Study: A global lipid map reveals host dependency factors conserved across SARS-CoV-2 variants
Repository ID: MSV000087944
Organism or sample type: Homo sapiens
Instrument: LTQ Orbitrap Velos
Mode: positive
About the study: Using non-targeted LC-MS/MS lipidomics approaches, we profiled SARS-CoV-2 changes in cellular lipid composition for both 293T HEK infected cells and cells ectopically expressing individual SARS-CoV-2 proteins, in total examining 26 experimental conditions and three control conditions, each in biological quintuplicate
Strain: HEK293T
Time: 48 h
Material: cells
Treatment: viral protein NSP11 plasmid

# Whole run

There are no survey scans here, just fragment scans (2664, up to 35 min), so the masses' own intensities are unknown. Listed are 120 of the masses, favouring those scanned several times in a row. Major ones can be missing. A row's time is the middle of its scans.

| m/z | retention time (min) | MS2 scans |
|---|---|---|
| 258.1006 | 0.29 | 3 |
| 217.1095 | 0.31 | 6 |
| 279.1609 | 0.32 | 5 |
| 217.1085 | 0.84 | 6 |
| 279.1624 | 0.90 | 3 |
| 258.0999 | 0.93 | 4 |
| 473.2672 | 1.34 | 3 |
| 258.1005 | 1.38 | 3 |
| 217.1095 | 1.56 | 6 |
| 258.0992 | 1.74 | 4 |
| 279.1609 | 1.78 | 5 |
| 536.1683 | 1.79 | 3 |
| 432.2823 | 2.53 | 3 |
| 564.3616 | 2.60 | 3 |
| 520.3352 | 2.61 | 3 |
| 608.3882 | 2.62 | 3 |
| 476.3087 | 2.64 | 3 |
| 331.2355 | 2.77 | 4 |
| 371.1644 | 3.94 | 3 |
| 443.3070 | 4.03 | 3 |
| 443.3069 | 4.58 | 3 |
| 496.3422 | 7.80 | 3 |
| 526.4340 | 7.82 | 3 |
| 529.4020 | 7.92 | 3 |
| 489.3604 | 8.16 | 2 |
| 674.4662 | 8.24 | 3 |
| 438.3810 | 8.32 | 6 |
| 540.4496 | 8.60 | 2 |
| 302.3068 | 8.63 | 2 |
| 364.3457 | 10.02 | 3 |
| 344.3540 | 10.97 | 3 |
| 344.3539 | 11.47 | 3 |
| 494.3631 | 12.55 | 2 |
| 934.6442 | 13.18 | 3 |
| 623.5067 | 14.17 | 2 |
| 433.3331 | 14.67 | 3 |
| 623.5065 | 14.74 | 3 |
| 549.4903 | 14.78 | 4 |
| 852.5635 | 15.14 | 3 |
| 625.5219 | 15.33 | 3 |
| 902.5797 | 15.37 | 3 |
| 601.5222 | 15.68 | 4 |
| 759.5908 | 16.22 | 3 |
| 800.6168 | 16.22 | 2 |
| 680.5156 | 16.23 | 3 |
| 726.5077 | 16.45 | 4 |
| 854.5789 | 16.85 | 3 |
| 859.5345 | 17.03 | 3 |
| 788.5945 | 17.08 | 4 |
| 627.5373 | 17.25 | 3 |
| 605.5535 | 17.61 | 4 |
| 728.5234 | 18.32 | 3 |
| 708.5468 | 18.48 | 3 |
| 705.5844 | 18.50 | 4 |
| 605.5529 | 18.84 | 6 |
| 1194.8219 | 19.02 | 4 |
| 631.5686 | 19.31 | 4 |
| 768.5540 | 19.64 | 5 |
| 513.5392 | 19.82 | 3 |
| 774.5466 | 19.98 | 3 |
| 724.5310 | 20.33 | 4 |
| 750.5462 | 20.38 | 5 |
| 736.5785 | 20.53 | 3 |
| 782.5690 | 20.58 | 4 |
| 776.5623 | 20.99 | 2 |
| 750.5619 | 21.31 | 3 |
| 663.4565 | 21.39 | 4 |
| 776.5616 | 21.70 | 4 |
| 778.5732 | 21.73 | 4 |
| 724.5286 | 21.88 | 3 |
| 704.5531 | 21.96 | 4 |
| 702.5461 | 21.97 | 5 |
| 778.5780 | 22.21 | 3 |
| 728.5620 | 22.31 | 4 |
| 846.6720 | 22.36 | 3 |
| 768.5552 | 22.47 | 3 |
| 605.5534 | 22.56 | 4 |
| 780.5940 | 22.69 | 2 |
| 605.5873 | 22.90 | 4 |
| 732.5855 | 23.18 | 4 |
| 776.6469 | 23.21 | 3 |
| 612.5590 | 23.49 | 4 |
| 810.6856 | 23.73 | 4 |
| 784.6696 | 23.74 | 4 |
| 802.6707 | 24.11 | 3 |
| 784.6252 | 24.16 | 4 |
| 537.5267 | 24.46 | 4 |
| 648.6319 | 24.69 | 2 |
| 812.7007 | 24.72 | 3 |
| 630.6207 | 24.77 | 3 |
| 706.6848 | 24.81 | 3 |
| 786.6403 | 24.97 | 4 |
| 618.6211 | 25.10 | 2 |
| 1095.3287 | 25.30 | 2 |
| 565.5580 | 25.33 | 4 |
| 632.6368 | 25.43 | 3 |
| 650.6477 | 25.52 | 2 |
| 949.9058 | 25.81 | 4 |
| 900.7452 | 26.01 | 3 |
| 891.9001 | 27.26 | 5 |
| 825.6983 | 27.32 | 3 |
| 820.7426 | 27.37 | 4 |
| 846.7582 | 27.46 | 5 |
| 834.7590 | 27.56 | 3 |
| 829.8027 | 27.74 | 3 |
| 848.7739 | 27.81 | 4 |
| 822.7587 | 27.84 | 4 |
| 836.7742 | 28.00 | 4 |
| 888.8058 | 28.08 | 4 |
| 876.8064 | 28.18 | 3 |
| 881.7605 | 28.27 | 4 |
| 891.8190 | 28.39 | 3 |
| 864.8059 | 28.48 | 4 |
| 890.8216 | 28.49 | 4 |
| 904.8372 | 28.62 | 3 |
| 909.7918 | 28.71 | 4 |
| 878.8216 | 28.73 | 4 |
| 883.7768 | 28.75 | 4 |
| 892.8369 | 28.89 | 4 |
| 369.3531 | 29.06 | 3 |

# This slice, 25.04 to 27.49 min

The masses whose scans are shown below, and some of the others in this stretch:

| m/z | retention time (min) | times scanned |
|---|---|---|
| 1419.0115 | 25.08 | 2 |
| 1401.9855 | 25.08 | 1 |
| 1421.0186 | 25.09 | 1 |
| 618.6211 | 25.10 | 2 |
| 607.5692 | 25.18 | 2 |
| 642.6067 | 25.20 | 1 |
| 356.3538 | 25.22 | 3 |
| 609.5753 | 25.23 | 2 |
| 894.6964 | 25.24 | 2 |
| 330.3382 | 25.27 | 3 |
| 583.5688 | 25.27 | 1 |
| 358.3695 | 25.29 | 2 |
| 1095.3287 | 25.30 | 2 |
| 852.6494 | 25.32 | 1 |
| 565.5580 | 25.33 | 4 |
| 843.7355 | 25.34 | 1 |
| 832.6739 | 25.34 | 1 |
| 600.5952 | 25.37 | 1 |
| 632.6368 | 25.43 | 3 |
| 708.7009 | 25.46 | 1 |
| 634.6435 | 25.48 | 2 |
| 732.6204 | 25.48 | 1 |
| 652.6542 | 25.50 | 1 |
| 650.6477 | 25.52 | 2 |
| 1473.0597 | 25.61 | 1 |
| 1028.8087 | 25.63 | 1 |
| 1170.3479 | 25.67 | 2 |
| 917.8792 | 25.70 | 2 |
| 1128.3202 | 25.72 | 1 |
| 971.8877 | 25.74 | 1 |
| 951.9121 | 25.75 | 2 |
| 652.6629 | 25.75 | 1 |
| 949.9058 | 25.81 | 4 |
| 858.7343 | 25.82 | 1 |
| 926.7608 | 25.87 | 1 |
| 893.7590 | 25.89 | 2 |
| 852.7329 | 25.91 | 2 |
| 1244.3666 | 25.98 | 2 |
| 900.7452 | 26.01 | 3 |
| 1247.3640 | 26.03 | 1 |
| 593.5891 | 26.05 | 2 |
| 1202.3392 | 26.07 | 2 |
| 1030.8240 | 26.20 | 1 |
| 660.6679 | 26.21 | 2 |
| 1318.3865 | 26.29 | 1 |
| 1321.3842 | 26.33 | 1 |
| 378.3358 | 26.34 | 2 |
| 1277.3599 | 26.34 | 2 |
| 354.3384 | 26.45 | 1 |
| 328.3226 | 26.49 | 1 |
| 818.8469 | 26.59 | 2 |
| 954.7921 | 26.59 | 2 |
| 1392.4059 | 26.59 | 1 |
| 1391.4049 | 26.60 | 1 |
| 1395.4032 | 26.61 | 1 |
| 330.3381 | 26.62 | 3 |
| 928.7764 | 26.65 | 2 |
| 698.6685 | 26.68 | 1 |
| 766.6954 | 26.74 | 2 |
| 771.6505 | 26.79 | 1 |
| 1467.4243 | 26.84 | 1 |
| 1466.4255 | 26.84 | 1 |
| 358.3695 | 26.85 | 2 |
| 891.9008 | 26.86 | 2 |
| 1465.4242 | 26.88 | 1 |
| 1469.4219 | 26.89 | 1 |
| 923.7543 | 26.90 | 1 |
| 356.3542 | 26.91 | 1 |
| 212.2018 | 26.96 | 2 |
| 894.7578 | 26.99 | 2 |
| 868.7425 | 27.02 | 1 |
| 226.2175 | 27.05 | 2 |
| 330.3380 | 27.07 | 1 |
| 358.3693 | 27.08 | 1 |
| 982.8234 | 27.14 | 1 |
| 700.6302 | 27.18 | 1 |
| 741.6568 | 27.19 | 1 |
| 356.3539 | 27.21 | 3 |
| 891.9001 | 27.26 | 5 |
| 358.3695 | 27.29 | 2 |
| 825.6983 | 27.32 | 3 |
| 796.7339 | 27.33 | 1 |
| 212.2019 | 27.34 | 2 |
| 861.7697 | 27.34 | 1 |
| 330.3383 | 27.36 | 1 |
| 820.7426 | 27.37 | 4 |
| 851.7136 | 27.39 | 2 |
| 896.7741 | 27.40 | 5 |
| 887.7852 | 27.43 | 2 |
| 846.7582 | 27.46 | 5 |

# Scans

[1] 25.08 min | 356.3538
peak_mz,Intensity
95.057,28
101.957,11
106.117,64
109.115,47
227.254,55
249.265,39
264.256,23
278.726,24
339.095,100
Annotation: Ion formula probably C22H46NO2+. Much of the strong signal is not assigned to this ion.

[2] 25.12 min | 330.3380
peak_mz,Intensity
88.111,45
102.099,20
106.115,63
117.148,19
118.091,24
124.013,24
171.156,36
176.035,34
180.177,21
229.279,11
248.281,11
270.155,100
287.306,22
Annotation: Ion formula probably C20H44NO2+. Much of the strong signal is not assigned to this ion.

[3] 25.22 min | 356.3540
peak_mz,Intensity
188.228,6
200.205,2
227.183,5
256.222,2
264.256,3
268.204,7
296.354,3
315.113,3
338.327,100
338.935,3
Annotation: Ion formula probably C22H46NO2+. Much of the strong signal is not assigned to this ion.

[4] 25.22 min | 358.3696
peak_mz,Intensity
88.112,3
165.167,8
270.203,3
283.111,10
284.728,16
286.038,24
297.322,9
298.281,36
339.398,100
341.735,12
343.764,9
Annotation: Ion formula probably C22H48NO2+. Much of the strong signal is not assigned to this ion.

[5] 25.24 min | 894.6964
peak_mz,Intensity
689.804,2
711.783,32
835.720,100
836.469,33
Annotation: Ion formula probably C50H98NNaO8P+. Another ion of the same compound would help confirm this.

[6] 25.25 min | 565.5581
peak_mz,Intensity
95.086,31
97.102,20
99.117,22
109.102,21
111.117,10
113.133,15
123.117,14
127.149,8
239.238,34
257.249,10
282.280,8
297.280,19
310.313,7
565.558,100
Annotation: Ranked ion formulas (unconfirmed): C37H73O3+, score 0.66. If right, neutral C37H72O3, [M+H]+. By mass alone: 113.133 C8H17+, 109.102 C8H13+, 99.117 C7H15+, 97.102 C7H13+, 95.086 C7H11+.

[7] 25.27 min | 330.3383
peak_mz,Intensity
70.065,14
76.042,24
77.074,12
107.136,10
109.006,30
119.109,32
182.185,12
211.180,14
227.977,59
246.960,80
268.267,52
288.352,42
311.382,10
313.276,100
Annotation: Ion formula probably C20H44NO2+. Much of the strong signal is not assigned to this ion.

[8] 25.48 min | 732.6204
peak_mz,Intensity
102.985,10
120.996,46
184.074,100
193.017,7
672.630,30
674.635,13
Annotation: Ranked ion formulas (unconfirmed): C42H86NO6S+, score 0.08.

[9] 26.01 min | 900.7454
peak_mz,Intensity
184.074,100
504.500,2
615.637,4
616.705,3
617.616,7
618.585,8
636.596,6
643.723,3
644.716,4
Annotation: PC 44:1, C52H102NO8P, [M+H]+; phosphatidylcholine by its class-specific fragments.

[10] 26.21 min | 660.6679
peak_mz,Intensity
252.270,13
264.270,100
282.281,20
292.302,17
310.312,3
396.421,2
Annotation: Level 3: Cer 18:1;O2/26:0 | C44H87NO3 | [M+H-H2O]+.

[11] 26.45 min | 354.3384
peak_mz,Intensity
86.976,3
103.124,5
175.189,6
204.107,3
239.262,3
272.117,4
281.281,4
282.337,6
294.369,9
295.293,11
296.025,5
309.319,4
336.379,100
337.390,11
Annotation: Ion formula probably C22H44NO2+. Much of the strong signal is not assigned to this ion.

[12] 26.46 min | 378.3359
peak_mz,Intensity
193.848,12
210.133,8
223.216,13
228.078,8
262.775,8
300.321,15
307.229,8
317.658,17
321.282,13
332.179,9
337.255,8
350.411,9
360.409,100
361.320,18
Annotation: Ion formula probably C22H45NNaO2+. Another ion of the same compound would help confirm this. Much of the strong signal is not assigned to this ion.

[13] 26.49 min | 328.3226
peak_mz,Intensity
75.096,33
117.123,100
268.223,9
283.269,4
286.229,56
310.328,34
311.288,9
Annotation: Ion formula C20H42NO2+; adduct and structure open. A better scan would help confirm this. Much of the strong signal is not assigned to this ion.

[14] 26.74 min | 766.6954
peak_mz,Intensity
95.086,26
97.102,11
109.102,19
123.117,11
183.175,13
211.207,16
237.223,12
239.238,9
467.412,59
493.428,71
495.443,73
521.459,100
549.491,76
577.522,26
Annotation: triacylglycerol; TG 44:1; C47H88O6; [M+NH4]+.

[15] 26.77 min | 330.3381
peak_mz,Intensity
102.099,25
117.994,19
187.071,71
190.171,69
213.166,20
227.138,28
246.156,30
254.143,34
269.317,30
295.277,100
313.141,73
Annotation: Ion C20H44NO2+, likely [M+NH4]+ of C20H40O2; structure open. Much of the strong signal is not assigned to this ion.

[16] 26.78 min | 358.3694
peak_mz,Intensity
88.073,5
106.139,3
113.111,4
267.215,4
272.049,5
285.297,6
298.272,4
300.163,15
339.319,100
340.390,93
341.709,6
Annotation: Ion formula probably C22H48NO2+.

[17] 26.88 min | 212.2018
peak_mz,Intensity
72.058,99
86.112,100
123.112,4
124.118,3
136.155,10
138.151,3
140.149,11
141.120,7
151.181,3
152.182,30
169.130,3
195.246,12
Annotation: Ion formula probably C13H26NO+. Much of the strong signal is not assigned to this ion.

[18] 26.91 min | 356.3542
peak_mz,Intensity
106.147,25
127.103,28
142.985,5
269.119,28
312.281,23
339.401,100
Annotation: Ion formula probably C22H46NO2+. Much of the strong signal is not assigned to this ion.

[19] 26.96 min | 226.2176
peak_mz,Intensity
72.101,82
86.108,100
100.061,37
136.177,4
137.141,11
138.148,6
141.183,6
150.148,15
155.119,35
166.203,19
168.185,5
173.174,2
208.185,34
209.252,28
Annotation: Ion formula probably C14H28NO+. A better scan would help confirm this. Much of the strong signal is not assigned to this ion.

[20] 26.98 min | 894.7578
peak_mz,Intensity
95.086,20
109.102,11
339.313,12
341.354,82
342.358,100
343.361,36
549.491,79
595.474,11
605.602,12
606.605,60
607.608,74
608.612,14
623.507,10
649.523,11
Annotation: Assigned ions: 549.491 C35H65O4+, 109.102 C8H13+, 95.086 C7H11+. Ion formula C57H100NO6+; adduct and structure open.

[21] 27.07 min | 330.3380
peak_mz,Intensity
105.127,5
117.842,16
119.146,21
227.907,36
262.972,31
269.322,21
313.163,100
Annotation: Ion formula C20H44NO2+; adduct and structure open. Much of the strong signal is not assigned to this ion.

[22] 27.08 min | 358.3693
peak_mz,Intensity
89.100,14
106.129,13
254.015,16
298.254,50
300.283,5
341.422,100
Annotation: Ion formula probably C22H48NO2+. Much of the strong signal is not assigned to this ion.

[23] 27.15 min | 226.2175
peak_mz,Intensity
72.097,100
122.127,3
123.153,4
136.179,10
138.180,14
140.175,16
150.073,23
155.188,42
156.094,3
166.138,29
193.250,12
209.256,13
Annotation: Ion formula probably C14H28NO+. A better scan would help confirm this. Much of the strong signal is not assigned to this ion.

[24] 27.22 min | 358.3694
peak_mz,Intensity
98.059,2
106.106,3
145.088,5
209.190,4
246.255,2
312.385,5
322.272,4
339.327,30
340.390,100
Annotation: Ion formula probably C22H48NO2+. Much of the strong signal is not assigned to this ion.

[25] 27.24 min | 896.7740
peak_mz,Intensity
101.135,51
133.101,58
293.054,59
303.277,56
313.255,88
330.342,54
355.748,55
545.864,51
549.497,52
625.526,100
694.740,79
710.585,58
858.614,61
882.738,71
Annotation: Ion formula C57H102NO6+; adduct and structure open.

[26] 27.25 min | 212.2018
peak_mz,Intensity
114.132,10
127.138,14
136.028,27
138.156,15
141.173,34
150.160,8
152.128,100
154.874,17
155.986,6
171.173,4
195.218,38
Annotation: Ion formula probably C13H26NO+. Much of the strong signal is not assigned to this ion.

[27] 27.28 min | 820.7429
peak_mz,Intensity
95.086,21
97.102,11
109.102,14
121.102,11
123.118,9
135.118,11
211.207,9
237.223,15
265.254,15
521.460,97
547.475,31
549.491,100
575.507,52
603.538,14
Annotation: Fragment formulas: 549.491 C35H65O4+, 521.460 C33H61O4+. [M+NH4]+ of TG 48:2, C51H94O6 (rule-based lipid annotation).

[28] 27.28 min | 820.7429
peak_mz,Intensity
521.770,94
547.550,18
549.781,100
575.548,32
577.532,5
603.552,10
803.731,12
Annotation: Ion formula probably C51H98NO6+. A better scan would help confirm this. Much of the strong signal is not assigned to this ion.

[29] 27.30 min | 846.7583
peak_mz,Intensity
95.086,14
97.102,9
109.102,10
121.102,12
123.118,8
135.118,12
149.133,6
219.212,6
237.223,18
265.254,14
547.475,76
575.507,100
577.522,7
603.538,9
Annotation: Fragments: 575.507 C37H67O4+, 547.475 C35H63O4+, 237.223 C16H29O+, 95.086 C7H11+. Level 3: TG 50:3 | C53H96O6 | [M+NH4]+.

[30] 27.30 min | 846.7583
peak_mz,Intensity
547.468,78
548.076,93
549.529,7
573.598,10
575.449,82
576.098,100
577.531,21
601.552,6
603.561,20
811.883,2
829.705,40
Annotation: Ion formula C53H100NO6+; adduct and structure open. A better scan would help confirm this. Much of the strong signal is not assigned to this ion.

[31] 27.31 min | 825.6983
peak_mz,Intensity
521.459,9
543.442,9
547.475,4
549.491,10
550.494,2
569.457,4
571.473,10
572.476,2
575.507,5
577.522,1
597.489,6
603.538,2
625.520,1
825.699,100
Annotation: Comes out with scan 27, and together they fit one molecule, C51H94O6, as [M+NH4]+ there and [M+Na]+ here. The ion is then C51H94NaO6+.

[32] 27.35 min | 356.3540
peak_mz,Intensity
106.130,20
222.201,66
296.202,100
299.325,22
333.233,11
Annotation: Ion formula C22H46NO2+; adduct and structure open. Much of the strong signal is not assigned to this ion.

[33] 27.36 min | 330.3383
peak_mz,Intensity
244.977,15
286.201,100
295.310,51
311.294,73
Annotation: Ion formula C20H44NO2+; adduct and structure open. Much of the strong signal is not assigned to this ion.

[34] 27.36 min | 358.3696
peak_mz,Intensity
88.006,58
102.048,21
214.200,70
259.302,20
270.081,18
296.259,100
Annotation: Ion formula probably C22H48NO2+.

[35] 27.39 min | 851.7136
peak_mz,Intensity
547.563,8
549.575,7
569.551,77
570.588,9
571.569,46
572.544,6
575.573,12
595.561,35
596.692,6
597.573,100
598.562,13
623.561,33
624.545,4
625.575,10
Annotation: Comes out with scan 29, and the two masses fit one molecule, C53H96O6, as [M+NH4]+ there and [M+Na]+ here. That would make the ion C53H96NaO6+.

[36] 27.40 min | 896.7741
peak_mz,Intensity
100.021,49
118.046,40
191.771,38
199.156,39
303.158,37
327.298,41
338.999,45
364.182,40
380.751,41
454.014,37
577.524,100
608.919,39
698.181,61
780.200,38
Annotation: Ion formula probably C57H102NO6+.

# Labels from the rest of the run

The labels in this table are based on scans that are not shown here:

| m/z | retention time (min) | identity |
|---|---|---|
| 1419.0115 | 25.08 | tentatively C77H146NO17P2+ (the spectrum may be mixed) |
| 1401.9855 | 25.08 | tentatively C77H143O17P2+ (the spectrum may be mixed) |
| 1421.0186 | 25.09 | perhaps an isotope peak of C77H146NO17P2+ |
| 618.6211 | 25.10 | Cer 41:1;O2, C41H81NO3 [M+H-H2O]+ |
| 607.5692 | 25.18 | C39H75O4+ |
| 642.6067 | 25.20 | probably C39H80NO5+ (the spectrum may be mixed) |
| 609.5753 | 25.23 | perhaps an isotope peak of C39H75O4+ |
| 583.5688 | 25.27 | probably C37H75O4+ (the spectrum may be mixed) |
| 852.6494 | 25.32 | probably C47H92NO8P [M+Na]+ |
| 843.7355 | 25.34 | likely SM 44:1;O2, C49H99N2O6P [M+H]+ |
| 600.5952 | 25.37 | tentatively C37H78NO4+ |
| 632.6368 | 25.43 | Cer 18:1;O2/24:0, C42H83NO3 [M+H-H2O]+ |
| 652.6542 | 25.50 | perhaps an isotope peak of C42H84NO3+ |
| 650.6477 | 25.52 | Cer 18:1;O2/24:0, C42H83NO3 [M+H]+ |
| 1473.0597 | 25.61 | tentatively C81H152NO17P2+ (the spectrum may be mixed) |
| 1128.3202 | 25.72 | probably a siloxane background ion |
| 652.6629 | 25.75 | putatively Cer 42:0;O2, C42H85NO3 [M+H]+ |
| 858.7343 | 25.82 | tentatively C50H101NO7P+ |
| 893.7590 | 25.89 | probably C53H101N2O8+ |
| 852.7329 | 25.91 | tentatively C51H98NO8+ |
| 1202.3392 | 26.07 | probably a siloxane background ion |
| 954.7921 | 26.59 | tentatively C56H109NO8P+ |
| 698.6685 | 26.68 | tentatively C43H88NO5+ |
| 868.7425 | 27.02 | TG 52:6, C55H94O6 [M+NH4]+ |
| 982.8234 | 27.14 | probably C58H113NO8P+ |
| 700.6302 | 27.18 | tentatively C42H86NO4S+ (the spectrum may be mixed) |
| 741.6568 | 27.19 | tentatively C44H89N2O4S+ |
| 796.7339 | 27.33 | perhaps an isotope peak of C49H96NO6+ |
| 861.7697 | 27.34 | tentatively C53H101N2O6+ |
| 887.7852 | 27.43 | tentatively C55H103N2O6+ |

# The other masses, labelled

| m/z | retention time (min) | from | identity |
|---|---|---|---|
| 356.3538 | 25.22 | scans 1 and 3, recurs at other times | tentatively C22H46NO2+ (the spectrum may be mixed) (perhaps background, or a peak's tail) |
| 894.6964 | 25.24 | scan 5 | tentatively C50H98NNaO8P+ |
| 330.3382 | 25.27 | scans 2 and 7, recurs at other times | tentatively C20H44NO2+ (the spectrum may be mixed) (perhaps background, or a peak's tail) |
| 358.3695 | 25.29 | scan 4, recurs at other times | tentatively C22H48NO2+ (the spectrum may be mixed) (perhaps background, or a peak's tail) |
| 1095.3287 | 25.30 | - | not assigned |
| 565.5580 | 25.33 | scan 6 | not assigned |
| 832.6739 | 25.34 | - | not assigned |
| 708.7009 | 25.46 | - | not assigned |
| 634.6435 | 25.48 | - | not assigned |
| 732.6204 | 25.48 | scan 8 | not assigned |
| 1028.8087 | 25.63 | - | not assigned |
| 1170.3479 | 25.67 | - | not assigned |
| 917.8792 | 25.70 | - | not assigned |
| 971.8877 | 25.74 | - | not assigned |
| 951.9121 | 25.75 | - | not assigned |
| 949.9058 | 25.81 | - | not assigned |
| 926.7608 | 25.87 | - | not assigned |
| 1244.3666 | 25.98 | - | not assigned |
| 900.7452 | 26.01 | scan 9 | PC 44:1, C52H102NO8P [M+H]+ |
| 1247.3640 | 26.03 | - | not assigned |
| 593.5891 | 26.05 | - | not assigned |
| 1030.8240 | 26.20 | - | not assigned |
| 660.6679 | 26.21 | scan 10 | Cer 18:1;O2/26:0, C44H87NO3 [M+H-H2O]+ |
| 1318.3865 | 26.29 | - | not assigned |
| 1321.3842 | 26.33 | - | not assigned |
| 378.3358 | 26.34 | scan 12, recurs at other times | tentatively C22H45NNaO2+ (the spectrum may be mixed) (perhaps background, or a peak's tail) |
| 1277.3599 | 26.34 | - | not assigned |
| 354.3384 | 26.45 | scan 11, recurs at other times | tentatively C22H44NO2+ (the spectrum may be mixed) (perhaps background, or a peak's tail) |
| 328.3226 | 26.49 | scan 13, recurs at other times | probably C20H42NO2+ (the spectrum may be mixed) (perhaps background, or a peak's tail) |
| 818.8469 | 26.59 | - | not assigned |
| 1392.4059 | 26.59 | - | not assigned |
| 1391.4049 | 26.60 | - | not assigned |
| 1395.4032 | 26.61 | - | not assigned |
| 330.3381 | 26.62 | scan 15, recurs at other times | probably C20H40O2 [M+NH4]+ (the spectrum may be mixed) (perhaps background, or a peak's tail) |
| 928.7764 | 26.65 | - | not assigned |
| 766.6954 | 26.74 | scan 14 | TG 44:1, C47H88O6 [M+NH4]+ |
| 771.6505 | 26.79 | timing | probably [M+Na]+ of the molecule that gives 766.6954 (TG 44:1) |
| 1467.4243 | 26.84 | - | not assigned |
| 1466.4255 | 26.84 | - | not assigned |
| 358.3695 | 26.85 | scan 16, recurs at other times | tentatively C22H48NO2+ (perhaps background, or a peak's tail) |
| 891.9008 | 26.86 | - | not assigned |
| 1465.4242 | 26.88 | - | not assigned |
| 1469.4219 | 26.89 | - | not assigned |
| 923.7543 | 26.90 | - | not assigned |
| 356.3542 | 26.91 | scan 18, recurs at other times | tentatively C22H46NO2+ (the spectrum may be mixed) (perhaps background, or a peak's tail) |
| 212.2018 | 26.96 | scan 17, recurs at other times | tentatively C13H26NO+ (the spectrum may be mixed) (perhaps background, or a peak's tail) |
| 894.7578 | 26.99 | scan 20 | probably C57H100NO6+ |
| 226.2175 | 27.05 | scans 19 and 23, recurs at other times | tentatively C14H28NO+ (the spectrum may be mixed) (perhaps background, or a peak's tail) |
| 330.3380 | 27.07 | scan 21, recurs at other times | probably C20H44NO2+ (the spectrum may be mixed) (perhaps background, or a peak's tail) |
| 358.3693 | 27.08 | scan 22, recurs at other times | tentatively C22H48NO2+ (the spectrum may be mixed) (perhaps background, or a peak's tail) |
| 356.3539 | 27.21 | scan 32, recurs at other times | probably C22H46NO2+ (the spectrum may be mixed) (perhaps background, or a peak's tail) |
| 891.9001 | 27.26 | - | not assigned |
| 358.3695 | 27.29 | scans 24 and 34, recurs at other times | tentatively C22H48NO2+ (the spectrum may be mixed) (perhaps background, or a peak's tail) |
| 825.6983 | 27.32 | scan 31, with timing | probably [M+Na]+ of the molecule that gives 820.7426 (TG 48:2) |
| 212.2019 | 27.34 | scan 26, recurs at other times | tentatively C13H26NO+ (the spectrum may be mixed) (perhaps background, or a peak's tail) |
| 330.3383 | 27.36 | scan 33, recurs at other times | probably C20H44NO2+ (the spectrum may be mixed) (perhaps background, or a peak's tail) |
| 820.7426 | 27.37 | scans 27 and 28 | TG 48:2, C51H94O6 [M+NH4]+ |
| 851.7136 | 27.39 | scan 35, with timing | probably [M+Na]+ of the molecule that gives 846.7582 (TG 50:3) |
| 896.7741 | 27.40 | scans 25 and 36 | probably C57H102NO6+ |
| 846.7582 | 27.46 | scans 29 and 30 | TG 50:3, C53H96O6 [M+NH4]+ |

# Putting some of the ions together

- At 26.74 min, 2 masses probably come from one molecule, TG 44:1 (C47H88O6): 766.6954 [M+NH4]+ and 771.6505 [M+Na]+.
- At 27.37 min, 2 masses probably come from one molecule, TG 48:2 (C51H94O6): 820.7426 [M+NH4]+ and 825.6983 [M+Na]+.
- At 27.46 min, 2 masses probably come from one molecule, TG 50:3 (C53H96O6): 846.7582 [M+NH4]+ and 851.7136 [M+Na]+.